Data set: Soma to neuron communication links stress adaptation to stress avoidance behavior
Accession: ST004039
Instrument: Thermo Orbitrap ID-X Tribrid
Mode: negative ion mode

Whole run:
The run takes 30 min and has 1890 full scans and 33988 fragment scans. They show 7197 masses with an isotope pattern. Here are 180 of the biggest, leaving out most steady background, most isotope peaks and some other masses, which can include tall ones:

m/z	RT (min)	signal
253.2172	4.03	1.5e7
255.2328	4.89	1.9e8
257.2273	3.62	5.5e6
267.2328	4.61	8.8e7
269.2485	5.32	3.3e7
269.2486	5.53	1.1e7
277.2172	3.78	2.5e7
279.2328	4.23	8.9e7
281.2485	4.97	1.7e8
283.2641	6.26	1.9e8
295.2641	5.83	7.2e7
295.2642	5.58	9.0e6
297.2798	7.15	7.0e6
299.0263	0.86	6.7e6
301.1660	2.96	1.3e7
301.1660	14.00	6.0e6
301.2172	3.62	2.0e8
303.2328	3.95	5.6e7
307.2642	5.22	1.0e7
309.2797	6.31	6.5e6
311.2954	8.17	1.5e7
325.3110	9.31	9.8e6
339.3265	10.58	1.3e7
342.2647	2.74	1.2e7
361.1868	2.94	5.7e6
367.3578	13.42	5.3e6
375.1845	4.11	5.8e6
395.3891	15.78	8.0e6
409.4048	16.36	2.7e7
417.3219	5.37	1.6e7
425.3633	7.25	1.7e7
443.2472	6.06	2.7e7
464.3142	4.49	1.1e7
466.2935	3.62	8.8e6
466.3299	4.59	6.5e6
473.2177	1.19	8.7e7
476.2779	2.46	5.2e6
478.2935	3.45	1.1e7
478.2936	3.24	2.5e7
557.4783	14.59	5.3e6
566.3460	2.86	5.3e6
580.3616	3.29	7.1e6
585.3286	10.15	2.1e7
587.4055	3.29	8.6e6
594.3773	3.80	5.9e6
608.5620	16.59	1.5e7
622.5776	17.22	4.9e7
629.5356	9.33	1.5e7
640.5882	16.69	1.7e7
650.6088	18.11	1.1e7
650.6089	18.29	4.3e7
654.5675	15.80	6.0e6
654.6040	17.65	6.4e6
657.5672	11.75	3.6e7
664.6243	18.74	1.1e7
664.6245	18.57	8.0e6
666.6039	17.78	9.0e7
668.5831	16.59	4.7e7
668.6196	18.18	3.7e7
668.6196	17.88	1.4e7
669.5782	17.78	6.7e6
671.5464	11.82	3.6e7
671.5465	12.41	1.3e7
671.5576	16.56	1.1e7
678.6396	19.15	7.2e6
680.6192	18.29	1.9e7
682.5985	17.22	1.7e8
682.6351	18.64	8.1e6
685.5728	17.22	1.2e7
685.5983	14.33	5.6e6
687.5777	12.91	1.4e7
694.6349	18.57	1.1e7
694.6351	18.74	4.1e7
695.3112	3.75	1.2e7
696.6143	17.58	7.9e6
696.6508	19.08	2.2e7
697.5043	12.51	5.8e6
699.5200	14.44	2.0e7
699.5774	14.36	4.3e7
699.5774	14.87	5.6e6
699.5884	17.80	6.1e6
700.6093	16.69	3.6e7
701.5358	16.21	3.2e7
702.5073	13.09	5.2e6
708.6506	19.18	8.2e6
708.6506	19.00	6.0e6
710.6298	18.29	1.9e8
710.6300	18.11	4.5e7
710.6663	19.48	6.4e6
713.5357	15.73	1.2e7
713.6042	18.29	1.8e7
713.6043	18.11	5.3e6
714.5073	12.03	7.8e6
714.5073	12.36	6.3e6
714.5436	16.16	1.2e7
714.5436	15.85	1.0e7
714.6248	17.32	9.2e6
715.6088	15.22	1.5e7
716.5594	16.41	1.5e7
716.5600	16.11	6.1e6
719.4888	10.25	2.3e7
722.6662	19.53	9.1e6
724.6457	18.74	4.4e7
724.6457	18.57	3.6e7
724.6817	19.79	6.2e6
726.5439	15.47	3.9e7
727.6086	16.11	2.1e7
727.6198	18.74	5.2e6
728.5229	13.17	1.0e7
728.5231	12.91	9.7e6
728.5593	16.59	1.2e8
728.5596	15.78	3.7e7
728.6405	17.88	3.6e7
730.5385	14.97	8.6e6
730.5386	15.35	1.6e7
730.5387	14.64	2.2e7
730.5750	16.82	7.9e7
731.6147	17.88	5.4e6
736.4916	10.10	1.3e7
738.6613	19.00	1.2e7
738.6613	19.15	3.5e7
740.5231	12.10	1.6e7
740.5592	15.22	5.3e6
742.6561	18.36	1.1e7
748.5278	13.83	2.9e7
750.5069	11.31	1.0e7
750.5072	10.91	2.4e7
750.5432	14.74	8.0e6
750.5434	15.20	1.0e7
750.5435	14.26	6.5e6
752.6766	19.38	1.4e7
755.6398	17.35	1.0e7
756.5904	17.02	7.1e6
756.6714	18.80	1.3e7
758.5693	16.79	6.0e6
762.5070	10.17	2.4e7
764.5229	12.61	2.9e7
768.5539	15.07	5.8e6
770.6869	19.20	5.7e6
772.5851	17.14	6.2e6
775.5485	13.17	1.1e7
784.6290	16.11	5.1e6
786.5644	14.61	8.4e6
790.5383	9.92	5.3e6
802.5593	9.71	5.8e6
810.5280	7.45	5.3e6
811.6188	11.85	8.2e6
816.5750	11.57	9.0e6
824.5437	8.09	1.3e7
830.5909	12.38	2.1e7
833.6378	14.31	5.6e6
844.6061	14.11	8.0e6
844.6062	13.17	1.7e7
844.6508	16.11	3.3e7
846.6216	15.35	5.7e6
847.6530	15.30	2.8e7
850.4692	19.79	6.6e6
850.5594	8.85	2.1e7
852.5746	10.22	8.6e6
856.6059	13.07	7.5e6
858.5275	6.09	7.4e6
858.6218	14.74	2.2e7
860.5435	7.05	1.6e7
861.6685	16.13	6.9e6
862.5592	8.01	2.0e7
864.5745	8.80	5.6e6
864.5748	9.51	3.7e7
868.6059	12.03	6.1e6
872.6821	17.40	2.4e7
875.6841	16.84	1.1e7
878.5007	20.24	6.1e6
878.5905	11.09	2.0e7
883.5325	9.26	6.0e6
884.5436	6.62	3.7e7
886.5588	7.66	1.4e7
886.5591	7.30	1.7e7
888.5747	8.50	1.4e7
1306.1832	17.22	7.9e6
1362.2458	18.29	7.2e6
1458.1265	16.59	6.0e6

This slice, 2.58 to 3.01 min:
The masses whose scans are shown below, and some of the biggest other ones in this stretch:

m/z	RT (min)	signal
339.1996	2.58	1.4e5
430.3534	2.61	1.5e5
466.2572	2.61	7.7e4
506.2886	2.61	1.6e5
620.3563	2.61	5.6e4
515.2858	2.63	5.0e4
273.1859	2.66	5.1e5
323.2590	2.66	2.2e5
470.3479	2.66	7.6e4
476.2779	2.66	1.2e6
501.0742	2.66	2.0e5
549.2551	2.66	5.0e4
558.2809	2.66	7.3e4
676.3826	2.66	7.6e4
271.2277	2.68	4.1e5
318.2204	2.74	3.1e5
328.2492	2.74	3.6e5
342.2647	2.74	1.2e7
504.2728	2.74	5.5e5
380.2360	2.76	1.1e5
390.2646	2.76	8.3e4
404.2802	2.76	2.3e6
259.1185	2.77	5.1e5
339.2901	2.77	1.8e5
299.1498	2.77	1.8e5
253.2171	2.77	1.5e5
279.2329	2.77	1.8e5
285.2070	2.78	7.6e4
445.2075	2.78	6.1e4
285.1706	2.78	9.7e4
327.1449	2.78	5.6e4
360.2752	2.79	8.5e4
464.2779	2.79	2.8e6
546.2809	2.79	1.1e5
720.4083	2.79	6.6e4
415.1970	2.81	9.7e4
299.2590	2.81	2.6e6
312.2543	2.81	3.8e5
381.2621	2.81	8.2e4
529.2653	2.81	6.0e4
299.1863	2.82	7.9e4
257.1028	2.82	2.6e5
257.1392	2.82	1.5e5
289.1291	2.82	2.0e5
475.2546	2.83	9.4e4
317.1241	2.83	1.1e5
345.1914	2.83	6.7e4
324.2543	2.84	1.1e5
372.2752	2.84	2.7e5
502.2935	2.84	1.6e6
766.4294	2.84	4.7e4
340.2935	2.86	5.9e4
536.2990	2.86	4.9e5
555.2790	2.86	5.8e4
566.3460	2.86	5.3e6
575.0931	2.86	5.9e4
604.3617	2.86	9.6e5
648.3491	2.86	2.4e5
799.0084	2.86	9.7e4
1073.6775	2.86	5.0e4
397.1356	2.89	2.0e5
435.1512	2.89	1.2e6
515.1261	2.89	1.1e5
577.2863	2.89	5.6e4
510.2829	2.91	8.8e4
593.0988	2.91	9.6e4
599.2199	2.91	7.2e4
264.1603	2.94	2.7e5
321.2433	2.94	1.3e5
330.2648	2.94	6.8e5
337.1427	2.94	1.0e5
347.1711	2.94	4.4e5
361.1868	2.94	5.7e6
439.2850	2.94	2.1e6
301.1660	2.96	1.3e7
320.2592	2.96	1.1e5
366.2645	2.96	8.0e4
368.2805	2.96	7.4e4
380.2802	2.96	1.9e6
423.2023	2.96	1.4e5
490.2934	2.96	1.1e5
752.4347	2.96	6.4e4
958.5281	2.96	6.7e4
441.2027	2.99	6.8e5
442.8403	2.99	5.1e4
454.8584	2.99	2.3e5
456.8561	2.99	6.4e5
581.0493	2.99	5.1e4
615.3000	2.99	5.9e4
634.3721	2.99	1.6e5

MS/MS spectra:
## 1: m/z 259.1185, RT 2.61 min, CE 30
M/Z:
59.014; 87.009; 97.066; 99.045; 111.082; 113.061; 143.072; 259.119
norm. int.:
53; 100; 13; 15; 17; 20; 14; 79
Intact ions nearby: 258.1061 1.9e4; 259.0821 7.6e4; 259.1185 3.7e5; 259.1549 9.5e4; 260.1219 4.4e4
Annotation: Composition C12H19O6-; not identified further.
Peak assignments:
- 59.014 C2H3O2-
- 87.009 C3H3O3-
- 97.066 C6H9O-
- 99.045 C5H7O2-
- 111.082 C7H11O-
- 113.061 C6H9O2-
- 143.072 C7H11O3-
- 259.119 C12H19O6- (precursor)

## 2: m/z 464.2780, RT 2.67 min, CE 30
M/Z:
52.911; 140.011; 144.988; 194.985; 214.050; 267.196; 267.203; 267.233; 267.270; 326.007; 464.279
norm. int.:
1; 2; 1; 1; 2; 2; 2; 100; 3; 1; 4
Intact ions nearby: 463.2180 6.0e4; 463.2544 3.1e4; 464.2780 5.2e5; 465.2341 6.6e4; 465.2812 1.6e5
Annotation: lysophosphatidylethanolamine; LPE 17:1; C22H44NO7P; [M-H]-. Double-bond position and branching are not determined.
Peak assignments:
- 267.233 C17H31O2-
- 464.279 C22H43NO7P- (precursor)

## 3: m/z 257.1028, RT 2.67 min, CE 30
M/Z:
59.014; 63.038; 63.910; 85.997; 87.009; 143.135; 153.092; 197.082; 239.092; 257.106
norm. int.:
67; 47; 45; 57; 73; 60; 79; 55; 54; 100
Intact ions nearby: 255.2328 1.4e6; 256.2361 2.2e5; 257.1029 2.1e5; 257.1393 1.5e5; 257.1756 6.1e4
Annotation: Composition C12H17O6-; not identified further.
Peak assignments:
- 59.014 C2H3O2-
- 87.009 C3H3O3-
- 153.092 C9H13O2-
- 197.082 C10H13O4- (C2H4O2 lost)
- 239.092 C12H15O5- (H2O lost)

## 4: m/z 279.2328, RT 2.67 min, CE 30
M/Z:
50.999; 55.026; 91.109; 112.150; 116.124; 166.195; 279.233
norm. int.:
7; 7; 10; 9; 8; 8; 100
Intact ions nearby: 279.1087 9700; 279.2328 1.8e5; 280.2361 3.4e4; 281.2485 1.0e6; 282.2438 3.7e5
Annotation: Best ion formula, uncertain: C18H31O2-. May be an in-source fragment.

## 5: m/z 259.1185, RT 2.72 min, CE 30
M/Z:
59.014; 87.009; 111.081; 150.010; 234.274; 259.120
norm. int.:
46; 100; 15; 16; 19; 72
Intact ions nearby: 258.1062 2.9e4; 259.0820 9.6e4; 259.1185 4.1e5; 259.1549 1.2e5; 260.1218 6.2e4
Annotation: Best ion formula, uncertain: C12H19O6-.
Peak assignments:
- 59.014 C2H3O2-
- 87.009 C3H3O3-
- 111.081 C7H11O-
- 259.120 C12H19O6- (precursor)
Candidates for C12H20O6 [M-H]-, with the chance of each:
- 8-[(2S,4S)-2,4-dihydroxy-3-oxooxolan-2-yl]octanoic acid, O=C(O)CCCCCCCC1(O)OCC(O)C1=O (18%)
- OC(=C1CCCCC1)C(O)C1OC(O)C(O)C1O (4%)
- something else (78%)

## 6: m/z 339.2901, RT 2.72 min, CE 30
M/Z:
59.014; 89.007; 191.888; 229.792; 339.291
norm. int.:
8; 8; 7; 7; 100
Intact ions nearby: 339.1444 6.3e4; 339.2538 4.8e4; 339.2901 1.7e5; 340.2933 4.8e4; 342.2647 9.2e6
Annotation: Best ion formula, uncertain: C21H39O3-. A better scan would help confirm this. The spectrum may be mixed.

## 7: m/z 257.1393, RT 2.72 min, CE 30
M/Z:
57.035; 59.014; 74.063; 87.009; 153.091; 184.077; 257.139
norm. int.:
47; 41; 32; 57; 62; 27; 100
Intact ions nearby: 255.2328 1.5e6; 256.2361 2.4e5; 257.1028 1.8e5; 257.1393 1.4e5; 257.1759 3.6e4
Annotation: Composition C13H21O5-; not identified further.
Peak assignments:
- 57.035 C3H5O-
- 59.014 C2H3O2-
- 87.009 C3H3O3-
- 153.091 C9H13O2-
- 257.139 C13H21O5- (precursor)

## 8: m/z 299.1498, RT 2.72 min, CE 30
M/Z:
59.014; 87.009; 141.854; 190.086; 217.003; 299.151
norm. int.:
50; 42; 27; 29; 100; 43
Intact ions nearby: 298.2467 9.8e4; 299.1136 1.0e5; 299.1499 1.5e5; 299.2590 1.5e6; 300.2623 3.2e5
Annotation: Best ion formula, uncertain: C15H23O6-. Another ion of the same compound would help confirm this. The spectrum may be mixed.

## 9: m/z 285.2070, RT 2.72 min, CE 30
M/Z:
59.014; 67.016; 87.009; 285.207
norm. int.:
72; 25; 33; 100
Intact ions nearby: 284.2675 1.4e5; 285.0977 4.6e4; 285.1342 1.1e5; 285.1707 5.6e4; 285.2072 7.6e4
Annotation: C16H29O4-; most likely C16H30O4 as [M-H]-. No structure assigned. The spectrum may be mixed.
Peak assignments:
- 59.014 C2H3O2-
- 87.009 C3H3O3-
- 285.207 C16H29O4- (precursor)

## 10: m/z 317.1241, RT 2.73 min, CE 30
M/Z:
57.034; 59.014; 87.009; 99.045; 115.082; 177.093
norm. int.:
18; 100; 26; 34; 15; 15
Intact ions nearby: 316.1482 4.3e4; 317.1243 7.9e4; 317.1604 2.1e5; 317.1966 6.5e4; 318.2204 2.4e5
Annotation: Best ion formula, uncertain: C14H21O8-. The spectrum may be mixed.
Peak assignments:
- 57.034 C3H5O-
- 59.014 C2H3O2-
- 87.009 C3H3O3-
- 99.045 C5H7O2-
- 177.093 C11H13O2-

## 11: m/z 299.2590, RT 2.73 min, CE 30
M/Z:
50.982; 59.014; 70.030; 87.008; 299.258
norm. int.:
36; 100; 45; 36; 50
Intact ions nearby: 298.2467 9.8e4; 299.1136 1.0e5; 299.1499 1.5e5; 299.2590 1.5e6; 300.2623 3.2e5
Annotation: Best ion formula, uncertain: C18H35O3-. Another ion of the same compound would help confirm this.
Peak assignments:
- 59.014 C2H3O2-
- 87.008 C3H3O3-
- 299.258 C18H35O3- (precursor)

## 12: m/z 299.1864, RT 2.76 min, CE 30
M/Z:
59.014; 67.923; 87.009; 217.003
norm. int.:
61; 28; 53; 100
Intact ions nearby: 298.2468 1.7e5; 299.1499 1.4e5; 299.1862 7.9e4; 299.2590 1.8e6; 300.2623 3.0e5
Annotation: Best ion formula, uncertain: C16H27O5-. The spectrum may be mixed.

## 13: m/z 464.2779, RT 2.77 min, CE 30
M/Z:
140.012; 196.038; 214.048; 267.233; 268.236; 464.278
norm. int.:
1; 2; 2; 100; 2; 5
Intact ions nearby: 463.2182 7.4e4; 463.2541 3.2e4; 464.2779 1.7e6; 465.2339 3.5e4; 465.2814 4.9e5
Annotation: [M-H]- of LPE 17:1, C22H44NO7P (rule-based lipid annotation). Double-bond position and branching are not determined.
Peak assignments:
- 267.233 C17H31O2-
- 464.278 C22H43NO7P- (precursor)

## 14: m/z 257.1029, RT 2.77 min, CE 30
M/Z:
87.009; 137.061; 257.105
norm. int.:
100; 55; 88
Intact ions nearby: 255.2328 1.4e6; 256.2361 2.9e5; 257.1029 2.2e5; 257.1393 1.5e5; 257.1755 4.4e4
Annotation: C12H17O6-; most likely C12H18O6 as [M-H]-. No structure assigned. The spectrum may be mixed.
Peak assignments:
- 87.009 C3H3O3-
- 137.061 C8H9O2-
- 257.105 C12H17O6- (precursor)

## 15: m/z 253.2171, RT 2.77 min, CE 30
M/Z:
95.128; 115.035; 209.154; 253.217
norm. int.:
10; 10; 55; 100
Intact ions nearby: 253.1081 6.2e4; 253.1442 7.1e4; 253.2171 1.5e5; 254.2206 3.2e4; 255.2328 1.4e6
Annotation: C16H29O2-; most likely C16H30O2 as [M-H]-. No structure assigned. The spectrum may be mixed.
Peak assignments:
- 209.154 C13H21O2- (C3H8 lost)
- 253.217 C16H29O2- (precursor)

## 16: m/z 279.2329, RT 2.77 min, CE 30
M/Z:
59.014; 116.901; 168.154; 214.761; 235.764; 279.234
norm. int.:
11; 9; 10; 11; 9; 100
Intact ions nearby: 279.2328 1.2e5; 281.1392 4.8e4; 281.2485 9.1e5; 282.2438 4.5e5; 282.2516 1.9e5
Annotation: Best ion formula, uncertain: C18H31O2-. Another ion of the same compound would help confirm this.

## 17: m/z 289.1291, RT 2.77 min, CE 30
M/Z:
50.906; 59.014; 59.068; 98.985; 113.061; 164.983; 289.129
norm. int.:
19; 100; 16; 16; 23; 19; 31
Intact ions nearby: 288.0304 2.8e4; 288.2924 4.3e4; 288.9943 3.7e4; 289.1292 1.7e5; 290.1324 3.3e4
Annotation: Composition C13H21O7-; not identified further. A better scan would help confirm this.
Peak assignments:
- 59.014 C2H3O2-
- 113.061 C6H9O2-
- 289.129 C13H21O7- (precursor)

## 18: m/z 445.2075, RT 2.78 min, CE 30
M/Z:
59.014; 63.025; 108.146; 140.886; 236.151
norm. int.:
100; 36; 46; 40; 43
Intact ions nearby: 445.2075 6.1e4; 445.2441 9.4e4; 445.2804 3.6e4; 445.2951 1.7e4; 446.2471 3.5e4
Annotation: Best ion formula, uncertain: C21H33O10-. A better scan would help confirm this. The spectrum may be mixed.

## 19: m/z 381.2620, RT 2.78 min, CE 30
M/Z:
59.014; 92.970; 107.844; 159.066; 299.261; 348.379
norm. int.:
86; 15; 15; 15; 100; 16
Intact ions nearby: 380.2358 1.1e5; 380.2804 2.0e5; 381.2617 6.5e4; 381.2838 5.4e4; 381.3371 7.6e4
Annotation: Unknown. The spectrum may be mixed.

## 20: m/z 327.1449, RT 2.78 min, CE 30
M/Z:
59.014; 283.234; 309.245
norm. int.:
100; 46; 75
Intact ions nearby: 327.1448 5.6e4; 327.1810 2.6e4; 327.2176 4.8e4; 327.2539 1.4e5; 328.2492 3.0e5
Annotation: Best ion formula, uncertain: C16H23O7-. A better scan would help confirm this. The spectrum may be mixed.

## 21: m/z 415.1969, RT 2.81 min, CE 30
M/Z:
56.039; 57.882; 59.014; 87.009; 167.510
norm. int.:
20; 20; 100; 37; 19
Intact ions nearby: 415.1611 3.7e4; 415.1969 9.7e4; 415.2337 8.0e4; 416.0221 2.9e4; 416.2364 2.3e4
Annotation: Composition C20H31O9-; not identified further. The spectrum may be mixed.
Peak assignments:
- 59.014 C2H3O2-
- 87.009 C3H3O3-

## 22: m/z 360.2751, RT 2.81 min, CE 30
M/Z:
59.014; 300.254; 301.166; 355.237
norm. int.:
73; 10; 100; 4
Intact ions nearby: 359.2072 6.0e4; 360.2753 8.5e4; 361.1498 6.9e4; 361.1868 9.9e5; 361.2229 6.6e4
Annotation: Best ion formula, uncertain: C19H38NO5-. Much of the strong signal is not assigned to this ion.

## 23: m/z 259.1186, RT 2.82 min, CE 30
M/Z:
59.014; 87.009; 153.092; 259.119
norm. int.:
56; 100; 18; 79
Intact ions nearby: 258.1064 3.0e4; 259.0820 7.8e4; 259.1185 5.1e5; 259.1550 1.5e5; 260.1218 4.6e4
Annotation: Composition C12H19O6-; not identified further.
Peak assignments:
- 59.014 C2H3O2-
- 87.009 C3H3O3-
- 153.092 C9H13O2-
- 259.119 C12H19O6- (precursor)

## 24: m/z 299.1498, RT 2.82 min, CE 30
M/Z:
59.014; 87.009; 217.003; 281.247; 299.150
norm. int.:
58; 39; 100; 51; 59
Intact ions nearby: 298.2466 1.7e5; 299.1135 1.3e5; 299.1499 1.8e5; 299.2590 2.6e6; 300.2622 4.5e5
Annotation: Composition C15H23O6-; not identified further. Another ion of the same compound would help confirm this. The spectrum may be mixed.

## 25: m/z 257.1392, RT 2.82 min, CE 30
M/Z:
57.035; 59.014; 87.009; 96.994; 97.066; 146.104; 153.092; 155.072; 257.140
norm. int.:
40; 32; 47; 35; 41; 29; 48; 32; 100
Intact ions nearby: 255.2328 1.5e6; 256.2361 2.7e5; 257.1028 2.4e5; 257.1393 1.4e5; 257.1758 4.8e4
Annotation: Composition C13H21O5-; not identified further.
Peak assignments:
- 57.035 C3H5O-
- 59.014 C2H3O2-
- 87.009 C3H3O3-
- 96.994 C4HO3-
- 97.066 C6H9O-
- 153.092 C9H13O2-
- 155.072 C8H11O3-
- 257.140 C13H21O5- (precursor)

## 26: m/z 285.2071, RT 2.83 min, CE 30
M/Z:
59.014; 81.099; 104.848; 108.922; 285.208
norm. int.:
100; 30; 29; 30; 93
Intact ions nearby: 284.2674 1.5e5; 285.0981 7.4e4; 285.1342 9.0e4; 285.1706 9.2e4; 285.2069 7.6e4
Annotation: Composition C16H29O4-; not identified further.
Peak assignments:
- 59.014 C2H3O2-
- 285.208 C16H29O4- (precursor)

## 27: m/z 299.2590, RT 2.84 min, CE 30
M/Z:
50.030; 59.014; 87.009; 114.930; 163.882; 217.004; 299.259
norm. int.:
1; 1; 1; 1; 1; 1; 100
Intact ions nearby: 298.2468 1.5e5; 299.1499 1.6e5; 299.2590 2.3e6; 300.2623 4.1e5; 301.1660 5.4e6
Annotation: Composition C18H35O3-; not identified further. May be an in-source fragment.

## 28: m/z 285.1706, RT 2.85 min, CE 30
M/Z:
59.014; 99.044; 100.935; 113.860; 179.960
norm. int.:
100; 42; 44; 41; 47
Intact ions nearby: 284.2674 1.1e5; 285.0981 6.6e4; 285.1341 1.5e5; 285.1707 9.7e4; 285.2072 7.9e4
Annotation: Composition C15H25O5-; not identified further.
Peak assignments:
- 59.014 C2H3O2-
- 99.044 C5H7O2-

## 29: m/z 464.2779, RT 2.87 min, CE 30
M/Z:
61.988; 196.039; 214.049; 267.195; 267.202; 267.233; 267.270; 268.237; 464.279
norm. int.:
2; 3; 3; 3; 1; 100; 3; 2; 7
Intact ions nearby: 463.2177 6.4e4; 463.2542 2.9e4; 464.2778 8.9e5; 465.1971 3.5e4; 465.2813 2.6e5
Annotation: Lipid: LPE 17:1 (C22H44NO7P, [M-H]-).
Peak assignments:
- 267.233 C17H31O2-
- 464.279 C22H43NO7P- (precursor)

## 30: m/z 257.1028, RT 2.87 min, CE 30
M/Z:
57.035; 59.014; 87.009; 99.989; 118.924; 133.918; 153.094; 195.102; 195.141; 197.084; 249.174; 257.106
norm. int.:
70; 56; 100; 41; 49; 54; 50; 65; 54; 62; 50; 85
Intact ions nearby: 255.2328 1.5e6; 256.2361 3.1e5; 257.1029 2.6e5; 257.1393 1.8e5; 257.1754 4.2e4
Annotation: Best ion formula, uncertain: C12H17O6-. The spectrum may be mixed.

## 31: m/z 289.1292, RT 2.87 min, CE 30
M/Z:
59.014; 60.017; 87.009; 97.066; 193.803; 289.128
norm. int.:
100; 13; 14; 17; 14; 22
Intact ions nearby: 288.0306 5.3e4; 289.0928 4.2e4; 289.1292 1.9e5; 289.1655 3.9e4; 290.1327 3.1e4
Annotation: Composition C13H21O7-; not identified further.
Peak assignments:
- 59.014 C2H3O2-
- 87.009 C3H3O3-
- 97.066 C6H9O-
- 289.128 C13H21O7- (precursor)

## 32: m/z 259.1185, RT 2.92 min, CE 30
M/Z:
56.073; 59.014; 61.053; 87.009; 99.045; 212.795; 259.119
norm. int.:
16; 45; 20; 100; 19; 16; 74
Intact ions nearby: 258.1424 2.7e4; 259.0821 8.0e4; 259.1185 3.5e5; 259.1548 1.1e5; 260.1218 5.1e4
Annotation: Composition C12H19O6-; not identified further.
Peak assignments:
- 59.014 C2H3O2-
- 87.009 C3H3O3-
- 99.045 C5H7O2-
- 259.119 C12H19O6- (precursor)

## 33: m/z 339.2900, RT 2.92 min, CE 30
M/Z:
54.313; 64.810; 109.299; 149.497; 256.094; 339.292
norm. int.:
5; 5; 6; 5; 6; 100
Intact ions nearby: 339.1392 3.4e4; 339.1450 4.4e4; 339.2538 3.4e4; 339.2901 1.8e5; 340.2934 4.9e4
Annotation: Best ion formula, uncertain: C21H39O3-. A better scan would help confirm this.

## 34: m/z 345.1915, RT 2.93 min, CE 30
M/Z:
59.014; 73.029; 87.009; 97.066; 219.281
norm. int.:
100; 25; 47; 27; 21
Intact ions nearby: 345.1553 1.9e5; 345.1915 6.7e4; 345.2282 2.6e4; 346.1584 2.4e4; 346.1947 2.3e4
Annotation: Composition C17H29O7-; not identified further.
Peak assignments:
- 59.014 C2H3O2-
- 73.029 C3H5O2-
- 87.009 C3H3O3-
- 97.066 C6H9O-

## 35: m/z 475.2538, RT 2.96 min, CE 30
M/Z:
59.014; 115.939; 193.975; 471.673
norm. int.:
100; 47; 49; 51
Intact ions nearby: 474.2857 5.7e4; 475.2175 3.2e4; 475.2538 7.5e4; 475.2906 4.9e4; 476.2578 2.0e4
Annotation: Best ion formula, uncertain: C23H39O10-. Another ion of the same compound would help confirm this. The spectrum may be mixed.

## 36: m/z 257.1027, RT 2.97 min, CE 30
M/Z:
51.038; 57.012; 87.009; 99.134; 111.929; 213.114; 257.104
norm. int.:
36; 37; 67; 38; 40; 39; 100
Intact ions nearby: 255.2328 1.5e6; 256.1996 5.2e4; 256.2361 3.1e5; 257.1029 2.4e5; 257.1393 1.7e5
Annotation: Best ion formula, uncertain: C12H17O6-. The spectrum may be mixed.

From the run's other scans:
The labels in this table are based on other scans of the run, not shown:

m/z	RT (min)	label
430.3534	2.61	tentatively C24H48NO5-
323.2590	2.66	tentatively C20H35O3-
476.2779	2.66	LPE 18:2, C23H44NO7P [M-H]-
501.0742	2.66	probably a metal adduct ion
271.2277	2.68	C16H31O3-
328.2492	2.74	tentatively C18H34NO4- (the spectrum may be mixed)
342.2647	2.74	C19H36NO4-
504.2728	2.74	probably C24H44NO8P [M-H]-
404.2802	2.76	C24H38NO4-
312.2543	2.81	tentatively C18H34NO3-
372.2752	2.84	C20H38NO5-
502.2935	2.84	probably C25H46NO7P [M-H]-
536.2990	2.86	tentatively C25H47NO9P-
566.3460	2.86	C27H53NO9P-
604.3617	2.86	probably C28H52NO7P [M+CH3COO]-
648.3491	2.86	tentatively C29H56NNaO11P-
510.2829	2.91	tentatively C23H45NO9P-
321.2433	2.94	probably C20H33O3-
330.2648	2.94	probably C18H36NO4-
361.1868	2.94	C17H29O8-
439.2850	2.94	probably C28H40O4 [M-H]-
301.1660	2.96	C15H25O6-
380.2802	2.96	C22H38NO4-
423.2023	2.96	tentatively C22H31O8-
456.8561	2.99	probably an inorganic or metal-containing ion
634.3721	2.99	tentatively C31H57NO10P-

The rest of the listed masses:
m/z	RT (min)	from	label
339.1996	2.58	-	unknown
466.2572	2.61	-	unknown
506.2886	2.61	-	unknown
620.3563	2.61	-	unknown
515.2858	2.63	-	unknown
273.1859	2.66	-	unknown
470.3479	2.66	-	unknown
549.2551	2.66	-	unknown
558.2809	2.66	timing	probably [M-H+CH3COONa]- of the molecule that gives 476.2779 (LPE 18:2)
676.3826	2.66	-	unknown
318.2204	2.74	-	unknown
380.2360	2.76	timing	probably [M+Cl]- of the molecule that gives 404.2802 (C22H35NO2)
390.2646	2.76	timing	probably [M+HCOO]- of the molecule that gives 404.2802 (C22H35NO2)
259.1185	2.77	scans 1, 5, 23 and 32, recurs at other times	C12H19O6- (perhaps background, or a peak's tail)
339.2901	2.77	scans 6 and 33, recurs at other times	tentatively C21H39O3- (the spectrum may be mixed) (perhaps background, or a peak's tail)
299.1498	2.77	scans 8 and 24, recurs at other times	tentatively C15H23O6- (the spectrum may be mixed) (perhaps background, or a peak's tail)
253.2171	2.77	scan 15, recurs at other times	probably C16H30O2 [M-H]- (the spectrum may be mixed) (perhaps background, or a peak's tail)
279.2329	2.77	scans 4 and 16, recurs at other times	tentatively C18H31O2- (perhaps background, or a peak's tail)
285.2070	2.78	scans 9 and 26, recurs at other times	probably C16H30O4 [M-H]- (the spectrum may be mixed) (perhaps background, or a peak's tail)
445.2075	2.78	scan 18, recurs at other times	tentatively C21H33O10- (the spectrum may be mixed) (perhaps background, or a peak's tail)
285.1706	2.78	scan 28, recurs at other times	C15H25O5- (perhaps background, or a peak's tail)
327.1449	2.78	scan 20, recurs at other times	tentatively C16H23O7- (the spectrum may be mixed) (perhaps background, or a peak's tail)
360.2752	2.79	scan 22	tentatively C19H38NO5- (the spectrum may be mixed)
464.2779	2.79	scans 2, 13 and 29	LPE 17:1, C22H44NO7P [M-H]-
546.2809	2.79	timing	probably [M-H+CH3COONa]- of the molecule that gives 464.2779 (LPE 17:1)
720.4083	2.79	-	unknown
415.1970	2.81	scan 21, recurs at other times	C20H31O9- (the spectrum may be mixed) (perhaps background, or a peak's tail)
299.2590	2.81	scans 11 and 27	tentatively C18H35O3-
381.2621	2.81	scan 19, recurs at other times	unknown (perhaps background, or a peak's tail)
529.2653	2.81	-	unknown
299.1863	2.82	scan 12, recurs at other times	tentatively C16H27O5- (the spectrum may be mixed) (perhaps background, or a peak's tail)
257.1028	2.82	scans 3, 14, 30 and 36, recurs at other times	probably C12H18O6 [M-H]- (the spectrum may be mixed) (perhaps background, or a peak's tail)
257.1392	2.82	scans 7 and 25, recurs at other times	C13H21O5- (perhaps background, or a peak's tail)
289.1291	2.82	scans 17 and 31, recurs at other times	probably C13H21O7- (perhaps background, or a peak's tail)
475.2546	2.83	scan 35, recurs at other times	tentatively C23H39O10- (the spectrum may be mixed) (perhaps background, or a peak's tail)
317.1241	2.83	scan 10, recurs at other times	tentatively C14H21O8- (the spectrum may be mixed) (perhaps background, or a peak's tail)
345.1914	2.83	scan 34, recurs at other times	C17H29O7- (perhaps background, or a peak's tail)
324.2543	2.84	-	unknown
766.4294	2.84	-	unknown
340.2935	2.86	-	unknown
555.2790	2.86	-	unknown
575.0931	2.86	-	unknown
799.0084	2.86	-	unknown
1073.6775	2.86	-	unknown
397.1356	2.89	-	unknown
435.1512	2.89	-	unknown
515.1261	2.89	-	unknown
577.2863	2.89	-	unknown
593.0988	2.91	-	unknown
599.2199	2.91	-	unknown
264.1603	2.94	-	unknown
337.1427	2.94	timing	probably [M+Cl]- of the molecule that gives 301.1660 (C15H26O6)
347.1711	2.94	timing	probably [M+HCOO]- of the molecule that gives 301.1660 (C15H26O6)
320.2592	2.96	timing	probably [M-H]- of the molecule that gives 380.2802 (C20H35NO2)
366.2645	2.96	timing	probably [M+HCOO]- of the molecule that gives 380.2802 (C20H35NO2)
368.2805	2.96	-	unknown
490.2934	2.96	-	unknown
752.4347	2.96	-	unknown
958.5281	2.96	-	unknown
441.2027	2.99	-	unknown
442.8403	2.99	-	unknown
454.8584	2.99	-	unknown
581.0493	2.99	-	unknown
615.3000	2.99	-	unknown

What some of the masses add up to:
- At 2.66 min, 2 masses probably come from one molecule, LPE 18:2 (C23H44NO7P): 476.2779 [M-H]- and 558.2809 [M-H+CH3COONa]-.
- At 2.76 min, 3 masses probably come from one molecule, C22H35NO2: 404.2802 [M+CH3COO]-, 390.2646 [M+HCOO]- and 380.2360 [M+Cl]-.
- At 2.79 min, 2 masses probably come from one molecule, LPE 17:1 (C22H44NO7P): 464.2779 [M-H]- and 546.2809 [M-H+CH3COONa]-.
- At 2.96 min, 3 masses probably come from one molecule, C15H26O6: 301.1660 [M-H]-, 347.1711 [M+HCOO]- and 337.1427 [M+Cl]-.
- At 2.96 min, 3 masses probably come from one molecule, C20H35NO2: 380.2802 [M+CH3COO]-, 320.2592 [M-H]- and 366.2645 [M+HCOO]-.